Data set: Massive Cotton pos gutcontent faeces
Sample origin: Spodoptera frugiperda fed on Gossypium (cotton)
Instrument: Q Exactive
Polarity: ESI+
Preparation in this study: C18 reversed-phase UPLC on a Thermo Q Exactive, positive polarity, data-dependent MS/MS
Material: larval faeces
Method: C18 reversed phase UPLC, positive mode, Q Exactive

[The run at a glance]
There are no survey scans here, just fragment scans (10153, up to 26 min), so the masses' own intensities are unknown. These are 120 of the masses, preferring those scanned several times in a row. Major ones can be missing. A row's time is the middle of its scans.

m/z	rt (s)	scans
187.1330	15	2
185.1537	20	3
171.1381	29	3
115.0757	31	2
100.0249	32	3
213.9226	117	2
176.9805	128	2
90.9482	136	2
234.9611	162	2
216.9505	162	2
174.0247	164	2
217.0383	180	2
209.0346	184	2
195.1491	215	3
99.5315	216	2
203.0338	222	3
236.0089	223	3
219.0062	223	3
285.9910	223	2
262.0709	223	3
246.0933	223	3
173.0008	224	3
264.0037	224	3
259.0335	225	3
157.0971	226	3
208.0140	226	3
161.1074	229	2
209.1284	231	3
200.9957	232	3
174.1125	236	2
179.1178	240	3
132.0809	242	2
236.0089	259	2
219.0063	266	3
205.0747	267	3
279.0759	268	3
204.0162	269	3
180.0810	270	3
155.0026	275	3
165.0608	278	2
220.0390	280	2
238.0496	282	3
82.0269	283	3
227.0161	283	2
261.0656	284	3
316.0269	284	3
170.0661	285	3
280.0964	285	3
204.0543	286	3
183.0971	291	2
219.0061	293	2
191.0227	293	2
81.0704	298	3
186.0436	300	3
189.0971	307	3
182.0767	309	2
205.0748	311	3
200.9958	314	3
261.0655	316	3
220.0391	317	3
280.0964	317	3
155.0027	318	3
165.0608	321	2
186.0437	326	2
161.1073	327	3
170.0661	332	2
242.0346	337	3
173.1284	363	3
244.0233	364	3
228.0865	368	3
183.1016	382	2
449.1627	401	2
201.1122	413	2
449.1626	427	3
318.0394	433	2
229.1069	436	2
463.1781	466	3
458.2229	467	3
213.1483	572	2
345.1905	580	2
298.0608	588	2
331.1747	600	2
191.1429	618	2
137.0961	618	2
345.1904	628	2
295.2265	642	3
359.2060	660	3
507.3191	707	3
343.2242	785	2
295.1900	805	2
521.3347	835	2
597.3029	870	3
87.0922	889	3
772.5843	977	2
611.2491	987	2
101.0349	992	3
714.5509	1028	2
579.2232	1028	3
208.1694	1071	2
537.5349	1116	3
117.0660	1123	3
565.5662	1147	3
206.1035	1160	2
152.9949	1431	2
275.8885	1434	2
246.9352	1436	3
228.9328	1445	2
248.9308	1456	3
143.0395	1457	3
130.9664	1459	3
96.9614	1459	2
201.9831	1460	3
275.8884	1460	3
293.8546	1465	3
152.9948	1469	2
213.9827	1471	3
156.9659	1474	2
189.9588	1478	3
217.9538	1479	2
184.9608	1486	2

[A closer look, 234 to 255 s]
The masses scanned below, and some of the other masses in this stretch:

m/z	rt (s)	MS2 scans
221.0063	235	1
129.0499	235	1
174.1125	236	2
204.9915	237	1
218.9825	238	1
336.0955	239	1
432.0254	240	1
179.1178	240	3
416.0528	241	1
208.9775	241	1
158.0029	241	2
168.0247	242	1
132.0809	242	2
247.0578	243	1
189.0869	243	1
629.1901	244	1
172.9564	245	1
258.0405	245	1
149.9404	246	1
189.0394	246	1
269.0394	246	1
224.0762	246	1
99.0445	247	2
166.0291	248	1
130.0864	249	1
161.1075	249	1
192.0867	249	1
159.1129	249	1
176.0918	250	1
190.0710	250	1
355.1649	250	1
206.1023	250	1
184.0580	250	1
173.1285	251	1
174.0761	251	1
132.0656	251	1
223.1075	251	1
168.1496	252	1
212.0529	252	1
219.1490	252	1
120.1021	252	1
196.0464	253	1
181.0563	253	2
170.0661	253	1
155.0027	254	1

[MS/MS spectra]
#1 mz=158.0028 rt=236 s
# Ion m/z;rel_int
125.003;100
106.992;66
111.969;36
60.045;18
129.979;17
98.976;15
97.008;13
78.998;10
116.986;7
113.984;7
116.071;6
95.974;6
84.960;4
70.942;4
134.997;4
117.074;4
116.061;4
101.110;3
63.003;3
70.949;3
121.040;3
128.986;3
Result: No confident match or formula.

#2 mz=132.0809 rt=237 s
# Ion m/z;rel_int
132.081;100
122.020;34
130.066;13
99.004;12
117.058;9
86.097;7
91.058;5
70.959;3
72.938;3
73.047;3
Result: Ion formula C9H10N+; adduct and structure open. Possibly formed in the source.

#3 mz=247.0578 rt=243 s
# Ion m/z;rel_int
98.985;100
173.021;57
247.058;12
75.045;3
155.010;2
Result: [M+H]+ of C6H15O8P, probably glycero-3-phospho-(1'-glycerol), O=P(O)(OCC(O)CO)OCC(O)CO. Confidence 0.72.
Possible structures for C6H15O8P [M+H]+ (probability):
glycero-3-phospho-(1'-glycerol), O=P(O)(OCC(O)CO)OCC(O)CO (0.72)
O=P(O)(OCC(O)CO)OC(CO)CO (0.04)
something else (0.24)
Annotated peaks:
247.058 precursor
173.021 C3H10O6P+ loss of C3H6O2
98.985 H4O4P+

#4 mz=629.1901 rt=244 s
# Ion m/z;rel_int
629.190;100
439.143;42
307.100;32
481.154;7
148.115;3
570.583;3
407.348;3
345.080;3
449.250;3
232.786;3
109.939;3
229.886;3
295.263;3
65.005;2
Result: Likely formula C22H38O19 ([M+Na]+, ion C22H38NaO19+). Confidence 0.95. Class: Organooxygen compounds.
Possible structures for C22H38O19 [M+Na]+ (probability):
COC1C(C(=O)O)OC(OC2C(OC3COC(OC(CO)C(O)C(O)CO)C(O)C3O)OCC(O)C2O)C(O)C1O (0.45)
something else (0.55)
Annotated peaks:
629.190 precursor
481.154 C17H30NaO14+
439.143 C15H28NaO13+
345.080 C12H18NaO10+

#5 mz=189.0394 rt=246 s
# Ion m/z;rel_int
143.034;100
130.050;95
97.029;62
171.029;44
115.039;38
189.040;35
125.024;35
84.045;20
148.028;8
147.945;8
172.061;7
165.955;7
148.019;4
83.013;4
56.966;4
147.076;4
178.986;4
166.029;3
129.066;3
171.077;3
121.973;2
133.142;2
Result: Ion formula C7H9O6+; adduct and structure open. Confidence 1.00.
Annotated peaks:
189.040 precursor
171.029 C7H7O5+ loss of H2O
143.034 C6H7O4+ loss of CH2O2
125.024 C6H5O3+ loss of CH2O2 + H2O
115.039 C5H7O3+ loss of C2H2O3
97.029 C5H5O2+ loss of C2H4O4

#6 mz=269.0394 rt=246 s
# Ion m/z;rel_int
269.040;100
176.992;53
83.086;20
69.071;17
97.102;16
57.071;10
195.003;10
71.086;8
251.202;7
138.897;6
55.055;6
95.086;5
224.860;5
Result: Appears at about the same time as scan 3, and the two masses fit one molecule, C6H15O8P, as [M+H]+ there and [M+Na]+ here. That would make the ion C6H15NaO8P+.
Possible structures for C6H15O8P [M+Na]+ (probability):
glycero-3-phospho-(1'-glycerol), O=P(O)(OCC(O)CO)OCC(O)CO (0.41)
bis(1,3-dihydroxypropan-2-yl) hydrogen phosphate, O=P(O)(OC(CO)CO)OC(CO)CO (0.08)
something else (0.51)
Annotated peaks:
269.040 precursor
195.003 C3H9NaO6P+ loss of C3H6O2
176.992 C3H7NaO5P+ loss of C3H8O3
83.086 C6H11+
71.086 C5H11+
69.071 C5H9+
57.071 C4H9+
55.055 C4H7+

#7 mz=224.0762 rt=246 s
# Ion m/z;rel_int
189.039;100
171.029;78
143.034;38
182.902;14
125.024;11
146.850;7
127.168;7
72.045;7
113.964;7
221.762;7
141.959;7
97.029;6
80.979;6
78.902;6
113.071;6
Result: Best ion formula, uncertain: C7H14NO7+. Confidence 0.88.
Annotated peaks:
189.039 C7H9O6+ loss of H2O + NH3
171.029 C7H7O5+ loss of 2 H2O + NH3
143.034 C6H7O4+
125.024 C6H5O3+
97.029 C5H5O2+
72.045 C3H6NO+

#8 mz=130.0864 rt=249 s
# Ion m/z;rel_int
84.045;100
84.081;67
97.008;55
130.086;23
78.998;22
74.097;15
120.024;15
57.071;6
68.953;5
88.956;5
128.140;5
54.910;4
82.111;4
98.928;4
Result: Ion formula C6H12NO2+; adduct and structure open. Confidence 1.00.
Possible structures for C6H11NO2 [M+H]+ (probability):
Pipecolic acid, O=C(O)C1CCCCN1 (0.28)
2-iminohexanoic acid, CCCCC(=N)C(=O)O (0.04)
2-imino-3-methylpentanoic acid, CCC(C)C(=N)C(=O)O (0.03)
something else (0.65)
Annotated peaks:
130.086 precursor
84.081 C5H10N+ loss of CH2O2
84.045 C4H6NO+ loss of C2H6O
74.097 C4H12N+ loss of C2O2
57.071 C4H9+ loss of C2H3NO2

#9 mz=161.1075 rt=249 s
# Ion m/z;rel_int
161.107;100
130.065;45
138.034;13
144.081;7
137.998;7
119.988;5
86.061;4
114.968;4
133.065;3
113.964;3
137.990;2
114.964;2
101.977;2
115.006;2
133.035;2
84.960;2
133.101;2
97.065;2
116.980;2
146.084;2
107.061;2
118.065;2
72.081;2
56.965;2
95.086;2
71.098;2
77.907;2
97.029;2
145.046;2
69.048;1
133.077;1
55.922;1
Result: Likely formula C10H12N2 ([M+H]+, ion C10H13N2+). Confidence 0.79.
Possible structures for C10H12N2 [M+H]+ (probability):
CNCc1c[nH]c2ccccc12 (0.45)
something else (0.55)
Annotated peaks:
161.107 precursor
144.081 C10H10N+ loss of NH3
130.065 C9H8N+ loss of CH5N

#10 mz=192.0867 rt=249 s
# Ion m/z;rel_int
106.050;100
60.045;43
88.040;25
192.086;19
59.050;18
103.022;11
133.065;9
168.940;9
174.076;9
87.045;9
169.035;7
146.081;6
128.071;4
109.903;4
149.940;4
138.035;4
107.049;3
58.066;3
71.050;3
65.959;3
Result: Likely formula C7H13NO5 ([M+H]+, ion C7H14NO5+). Confidence 0.96. Class: Carboxylic acids and derivatives.
Possible structures for C7H13NO5 [M+H]+ (probability):
O=C(CCCO)NC(CO)C(=O)O (in silico) (0.13)
2-amino-3-[(3R)-3-hydroxybutanoyl]oxypropanoic acid, CC(O)CC(=O)OCC(N)C(=O)O (0.05)
something else (0.82)
Annotated peaks:
192.086 precursor
174.076 C7H12NO4+ loss of H2O
146.081 C6H12NO3+ loss of CH2O2
128.071 C6H10NO2+ loss of CH2O2 + H2O
106.050 C3H8NO3+ loss of C4H6O2
88.040 C3H6NO2+
87.045 C4H7O2+
60.045 C2H6NO+
59.050 C3H7O+

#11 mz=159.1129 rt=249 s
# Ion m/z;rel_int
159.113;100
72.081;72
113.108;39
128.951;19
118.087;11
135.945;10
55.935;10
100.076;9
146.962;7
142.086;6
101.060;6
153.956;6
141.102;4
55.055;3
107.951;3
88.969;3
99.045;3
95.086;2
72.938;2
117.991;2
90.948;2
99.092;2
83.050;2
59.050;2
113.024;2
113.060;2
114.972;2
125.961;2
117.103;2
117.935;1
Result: Likely formula C7H14N2O2 ([M+H]+, ion C7H15N2O2+). Confidence 0.97. Class: Carboxylic acids and derivatives.
Possible structures for C7H14N2O2 [M+H]+ (probability):
CC(=N)NC(C(=O)O)C(C)C (in silico) (0.16)
something else (0.84)
Annotated peaks:
159.113 precursor
142.086 C7H12NO2+ loss of NH3
141.102 C7H13N2O+ loss of H2O
118.087 C5H12NO2+ loss of C2H3N
113.108 C6H13N2+ loss of CH2O2
101.060 C5H9O2+ loss of C2H6N2
100.076 C5H10NO+ loss of C2H5NO
72.081 C4H10N+ loss of C3H5NO2
55.055 C4H7+

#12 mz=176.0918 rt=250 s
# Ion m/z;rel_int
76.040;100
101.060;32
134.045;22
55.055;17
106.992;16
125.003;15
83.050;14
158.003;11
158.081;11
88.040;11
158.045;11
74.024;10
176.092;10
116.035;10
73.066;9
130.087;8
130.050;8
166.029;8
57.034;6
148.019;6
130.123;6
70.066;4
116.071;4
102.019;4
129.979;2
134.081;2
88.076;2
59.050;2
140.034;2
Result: Likely formula C7H13NO4 ([M+H]+, ion C7H14NO4+). Confidence 0.98. Class: Carboxylic acids and derivatives.
Possible structures for C7H13NO4 [M+H]+ (probability):
Hydroxyvalerylglycine, O=C(O)CNC(=O)CCCCO (0.09)
2-[(3-hydroxy-2-methylbutanoyl)amino]acetic acid, CC(O)C(C)C(=O)NCC(=O)O (in silico) (0.05)
3-hydroxypentanoyl glycine, CCC(O)CC(=O)NCC(=O)O (in silico) (0.03)
CCCC(O)C(=O)NCC(=O)O (in silico) (0.03)
something else (0.80)
Annotated peaks:
176.092 precursor
158.081 C7H12NO3+ loss of H2O
134.045 C4H8NO4+ loss of C3H6
130.087 C6H12NO2+ loss of CH2O2
130.050 C5H8NO3+ loss of C2H6O
116.035 C4H6NO3+ loss of C3H8O
101.060 C5H9O2+ loss of C2H5NO2
88.040 C3H6NO2+ loss of C4H8O2
83.050 C5H7O+ loss of C2H7NO3
76.040 C2H6NO2+
74.024 C2H4NO2+
73.066 C4H9O+
57.034 C3H5O+
55.055 C4H7+

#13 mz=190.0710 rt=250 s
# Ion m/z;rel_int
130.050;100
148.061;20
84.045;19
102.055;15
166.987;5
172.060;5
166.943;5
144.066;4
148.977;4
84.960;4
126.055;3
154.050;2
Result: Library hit: N-acetyl-dl-glutamic acid; C7H11NO5; [M+H]+; CC(O)=NC(CCC(=O)O)C(=O)O. (Carboxylic acids and derivatives).
Annotated peaks:
172.060 C7H10NO4+ loss of H2O
148.061 C5H10NO4+ loss of C2H2O
144.066 C6H10NO3+ loss of CH2O2
130.050 C5H8NO3+ (*CC(N=C(C)O)C(=O)O)
102.055 C4H8NO2+ loss of C3H4O3
84.045 C4H6NO+

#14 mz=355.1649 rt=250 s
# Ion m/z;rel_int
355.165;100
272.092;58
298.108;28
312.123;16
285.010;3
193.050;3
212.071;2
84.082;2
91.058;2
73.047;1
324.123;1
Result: Likely formula C20H22N2O4 ([M+H]+, ion C20H23N2O4+). Confidence 0.73.
Annotated peaks:
355.165 precursor
312.123 C18H18NO4+ loss of C2H5N
298.108 C17H16NO4+ loss of C3H7N
272.092 C15H14NO4+ loss of C5H9N
212.071 C13H10NO2+
193.050 C10H9O4+

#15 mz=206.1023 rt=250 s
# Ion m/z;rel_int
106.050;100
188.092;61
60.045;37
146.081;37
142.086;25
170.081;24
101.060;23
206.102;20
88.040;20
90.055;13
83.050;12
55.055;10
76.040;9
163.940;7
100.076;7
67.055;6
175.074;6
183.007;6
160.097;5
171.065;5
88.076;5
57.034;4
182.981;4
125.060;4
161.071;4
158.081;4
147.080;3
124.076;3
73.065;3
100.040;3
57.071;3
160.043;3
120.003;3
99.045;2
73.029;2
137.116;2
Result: Likely formula C8H15NO5 ([M+H]+, ion C8H16NO5+). Confidence 0.97. Class: Carboxylic acids and derivatives.
Annotated peaks:
206.102 precursor
188.092 C8H14NO4+ loss of H2O
171.065 C8H11O4+ loss of H2O + NH3
170.081 C8H12NO3+ loss of 2 H2O
160.097 C7H14NO3+ loss of CH2O2
146.081 C6H12NO3+ loss of C2H4O2
142.086 C7H12NO2+ loss of CH2O2 + H2O
106.050 C3H8NO3+
101.060 C5H9O2+
100.076 C5H10NO+
90.055 C3H8NO2+
88.076 C4H10NO+
88.040 C3H6NO2+
83.050 C5H7O+
76.040 C2H6NO2+
67.055 C5H7+
60.045 C2H6NO+
57.034 C3H5O+
55.055 C4H7+

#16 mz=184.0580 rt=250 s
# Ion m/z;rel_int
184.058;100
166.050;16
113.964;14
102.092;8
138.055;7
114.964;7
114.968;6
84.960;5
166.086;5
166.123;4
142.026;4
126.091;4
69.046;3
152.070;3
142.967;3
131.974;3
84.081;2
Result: Ion formula C6H11NNaO4+; adduct and structure open. This ion alone may not settle the call.

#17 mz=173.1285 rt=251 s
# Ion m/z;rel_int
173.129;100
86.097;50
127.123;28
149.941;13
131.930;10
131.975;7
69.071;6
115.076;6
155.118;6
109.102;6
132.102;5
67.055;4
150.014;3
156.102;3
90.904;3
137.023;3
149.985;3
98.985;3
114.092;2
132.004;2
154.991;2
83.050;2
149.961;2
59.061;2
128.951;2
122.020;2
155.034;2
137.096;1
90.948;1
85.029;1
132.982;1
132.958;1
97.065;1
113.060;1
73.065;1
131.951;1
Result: Likely formula C8H16N2O2 ([M+H]+, ion C8H17N2O2+). Confidence 0.92. Class: Carboxylic acids and derivatives.
Possible structures for C8H16N2O2 [M+H]+ (probability):
CC(N)=NC(CC(C)C)C(=O)O (in silico) (0.13)
something else (0.87)
Annotated peaks:
173.129 precursor
156.102 C8H14NO2+ loss of NH3
155.118 C8H15N2O+ loss of H2O
132.102 C6H14NO2+ loss of C2H3N
127.123 C7H15N2+ loss of CH2O2
115.076 C6H11O2+ loss of C2H6N2
114.092 C6H12NO+ loss of C2H5NO
86.097 C5H12N+ loss of C3H5NO2
69.071 C5H9+
67.055 C5H7+

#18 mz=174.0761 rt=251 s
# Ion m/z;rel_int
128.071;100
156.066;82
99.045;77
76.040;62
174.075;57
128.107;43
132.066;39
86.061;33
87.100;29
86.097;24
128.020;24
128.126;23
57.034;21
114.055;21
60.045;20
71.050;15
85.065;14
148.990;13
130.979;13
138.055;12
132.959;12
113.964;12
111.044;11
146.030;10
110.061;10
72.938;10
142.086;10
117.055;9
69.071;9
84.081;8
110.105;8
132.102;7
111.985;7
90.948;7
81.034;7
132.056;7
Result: Likely formula C7H11NO4 ([M+H]+, ion C7H12NO4+). Confidence 0.84.
Annotated peaks:
174.075 precursor
156.066 C7H10NO3+ loss of H2O
138.055 C7H8NO2+ loss of 2 H2O
132.066 C5H10NO3+ loss of C2H2O
128.071 C6H10NO2+ loss of CH2O2
117.055 C5H9O3+ loss of C2H3NO
114.055 C5H8NO2+ loss of C2H4O2
111.044 C6H7O2+ loss of CH5NO2
110.061 C6H8NO+ loss of CH2O2 + H2O
99.045 C5H7O2+ loss of C2H5NO2
86.097 C5H12N+ loss of C2O4
86.061 C4H8NO+ loss of C3H4O3
85.065 C5H9O+ loss of C2H3NO3
84.081 C5H10N+ loss of C2H2O4
81.034 C5H5O+ loss of C2H7NO3
76.040 C2H6NO2+ loss of C5H6O2
71.050 C4H7O+
69.071 C5H9+
60.045 C2H6NO+
57.034 C3H5O+

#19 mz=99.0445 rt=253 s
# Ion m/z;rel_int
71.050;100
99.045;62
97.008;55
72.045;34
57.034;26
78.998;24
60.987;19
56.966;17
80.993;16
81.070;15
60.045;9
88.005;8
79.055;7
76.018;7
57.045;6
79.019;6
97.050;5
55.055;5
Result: Ion formula C5H7O2+; adduct and structure open.

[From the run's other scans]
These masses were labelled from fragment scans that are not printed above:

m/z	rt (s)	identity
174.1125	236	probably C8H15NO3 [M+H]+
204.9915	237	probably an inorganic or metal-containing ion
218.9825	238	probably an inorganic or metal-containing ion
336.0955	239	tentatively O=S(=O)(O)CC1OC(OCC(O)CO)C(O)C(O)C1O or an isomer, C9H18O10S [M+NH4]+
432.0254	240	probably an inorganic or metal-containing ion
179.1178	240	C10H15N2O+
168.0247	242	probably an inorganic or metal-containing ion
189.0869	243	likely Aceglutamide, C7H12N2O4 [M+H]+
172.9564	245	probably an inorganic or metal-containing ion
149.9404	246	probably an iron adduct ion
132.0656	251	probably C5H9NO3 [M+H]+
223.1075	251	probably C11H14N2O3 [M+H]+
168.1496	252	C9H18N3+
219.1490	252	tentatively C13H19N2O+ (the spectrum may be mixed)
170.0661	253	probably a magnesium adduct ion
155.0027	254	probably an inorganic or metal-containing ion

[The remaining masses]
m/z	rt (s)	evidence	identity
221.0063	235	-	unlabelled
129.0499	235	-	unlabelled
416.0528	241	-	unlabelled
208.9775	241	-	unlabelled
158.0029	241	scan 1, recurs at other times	unlabelled (perhaps background, or a peak's tail)
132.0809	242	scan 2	probably C9H10N+
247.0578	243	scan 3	likely glycero-3-phospho-(1'-glycerol), C6H15O8P [M+H]+
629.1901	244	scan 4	probably C22H38O19 [M+Na]+
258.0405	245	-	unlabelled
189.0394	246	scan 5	C7H9O6+
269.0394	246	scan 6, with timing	probably [M+Na]+ of the molecule that gives 247.0578 (likely glycero-3-phospho-(1'-glycerol))
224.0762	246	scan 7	tentatively C7H14NO7+
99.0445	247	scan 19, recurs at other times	probably C5H7O2+ (perhaps background, or a peak's tail)
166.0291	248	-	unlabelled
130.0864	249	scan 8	C6H12NO2+
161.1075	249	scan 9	probably C10H12N2 [M+H]+
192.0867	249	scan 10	probably C7H13NO5 [M+H]+
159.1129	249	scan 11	probably C7H14N2O2 [M+H]+
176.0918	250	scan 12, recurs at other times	probably C7H13NO4 [M+H]+ (perhaps background, or a peak's tail)
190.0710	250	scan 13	putatively N-acetyl-dl-glutamic acid, C7H11NO5 [M+H]+
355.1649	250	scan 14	probably C20H22N2O4 [M+H]+
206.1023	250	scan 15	probably C8H15NO5 [M+H]+
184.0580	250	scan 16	probably C6H11NNaO4+
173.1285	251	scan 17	probably C8H16N2O2 [M+H]+
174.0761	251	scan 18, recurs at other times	probably C7H11NO4 [M+H]+ (perhaps background, or a peak's tail)
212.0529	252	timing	probably [M+Na]+ of the molecule that gives 190.0710 (putatively N-acetyl-dl-glutamic acid)
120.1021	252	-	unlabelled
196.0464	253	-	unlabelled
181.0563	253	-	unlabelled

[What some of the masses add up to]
- At 243 s, 2 masses probably come from one molecule, likely glycero-3-phospho-(1'-glycerol) (C6H15O8P): 247.0578 [M+H]+ and 269.0394 [M+Na]+.
- At 250 s, 2 masses probably come from one molecule, putatively N-acetyl-dl-glutamic acid (C7H11NO5): 190.0710 [M+H]+ and 212.0529 [M+Na]+.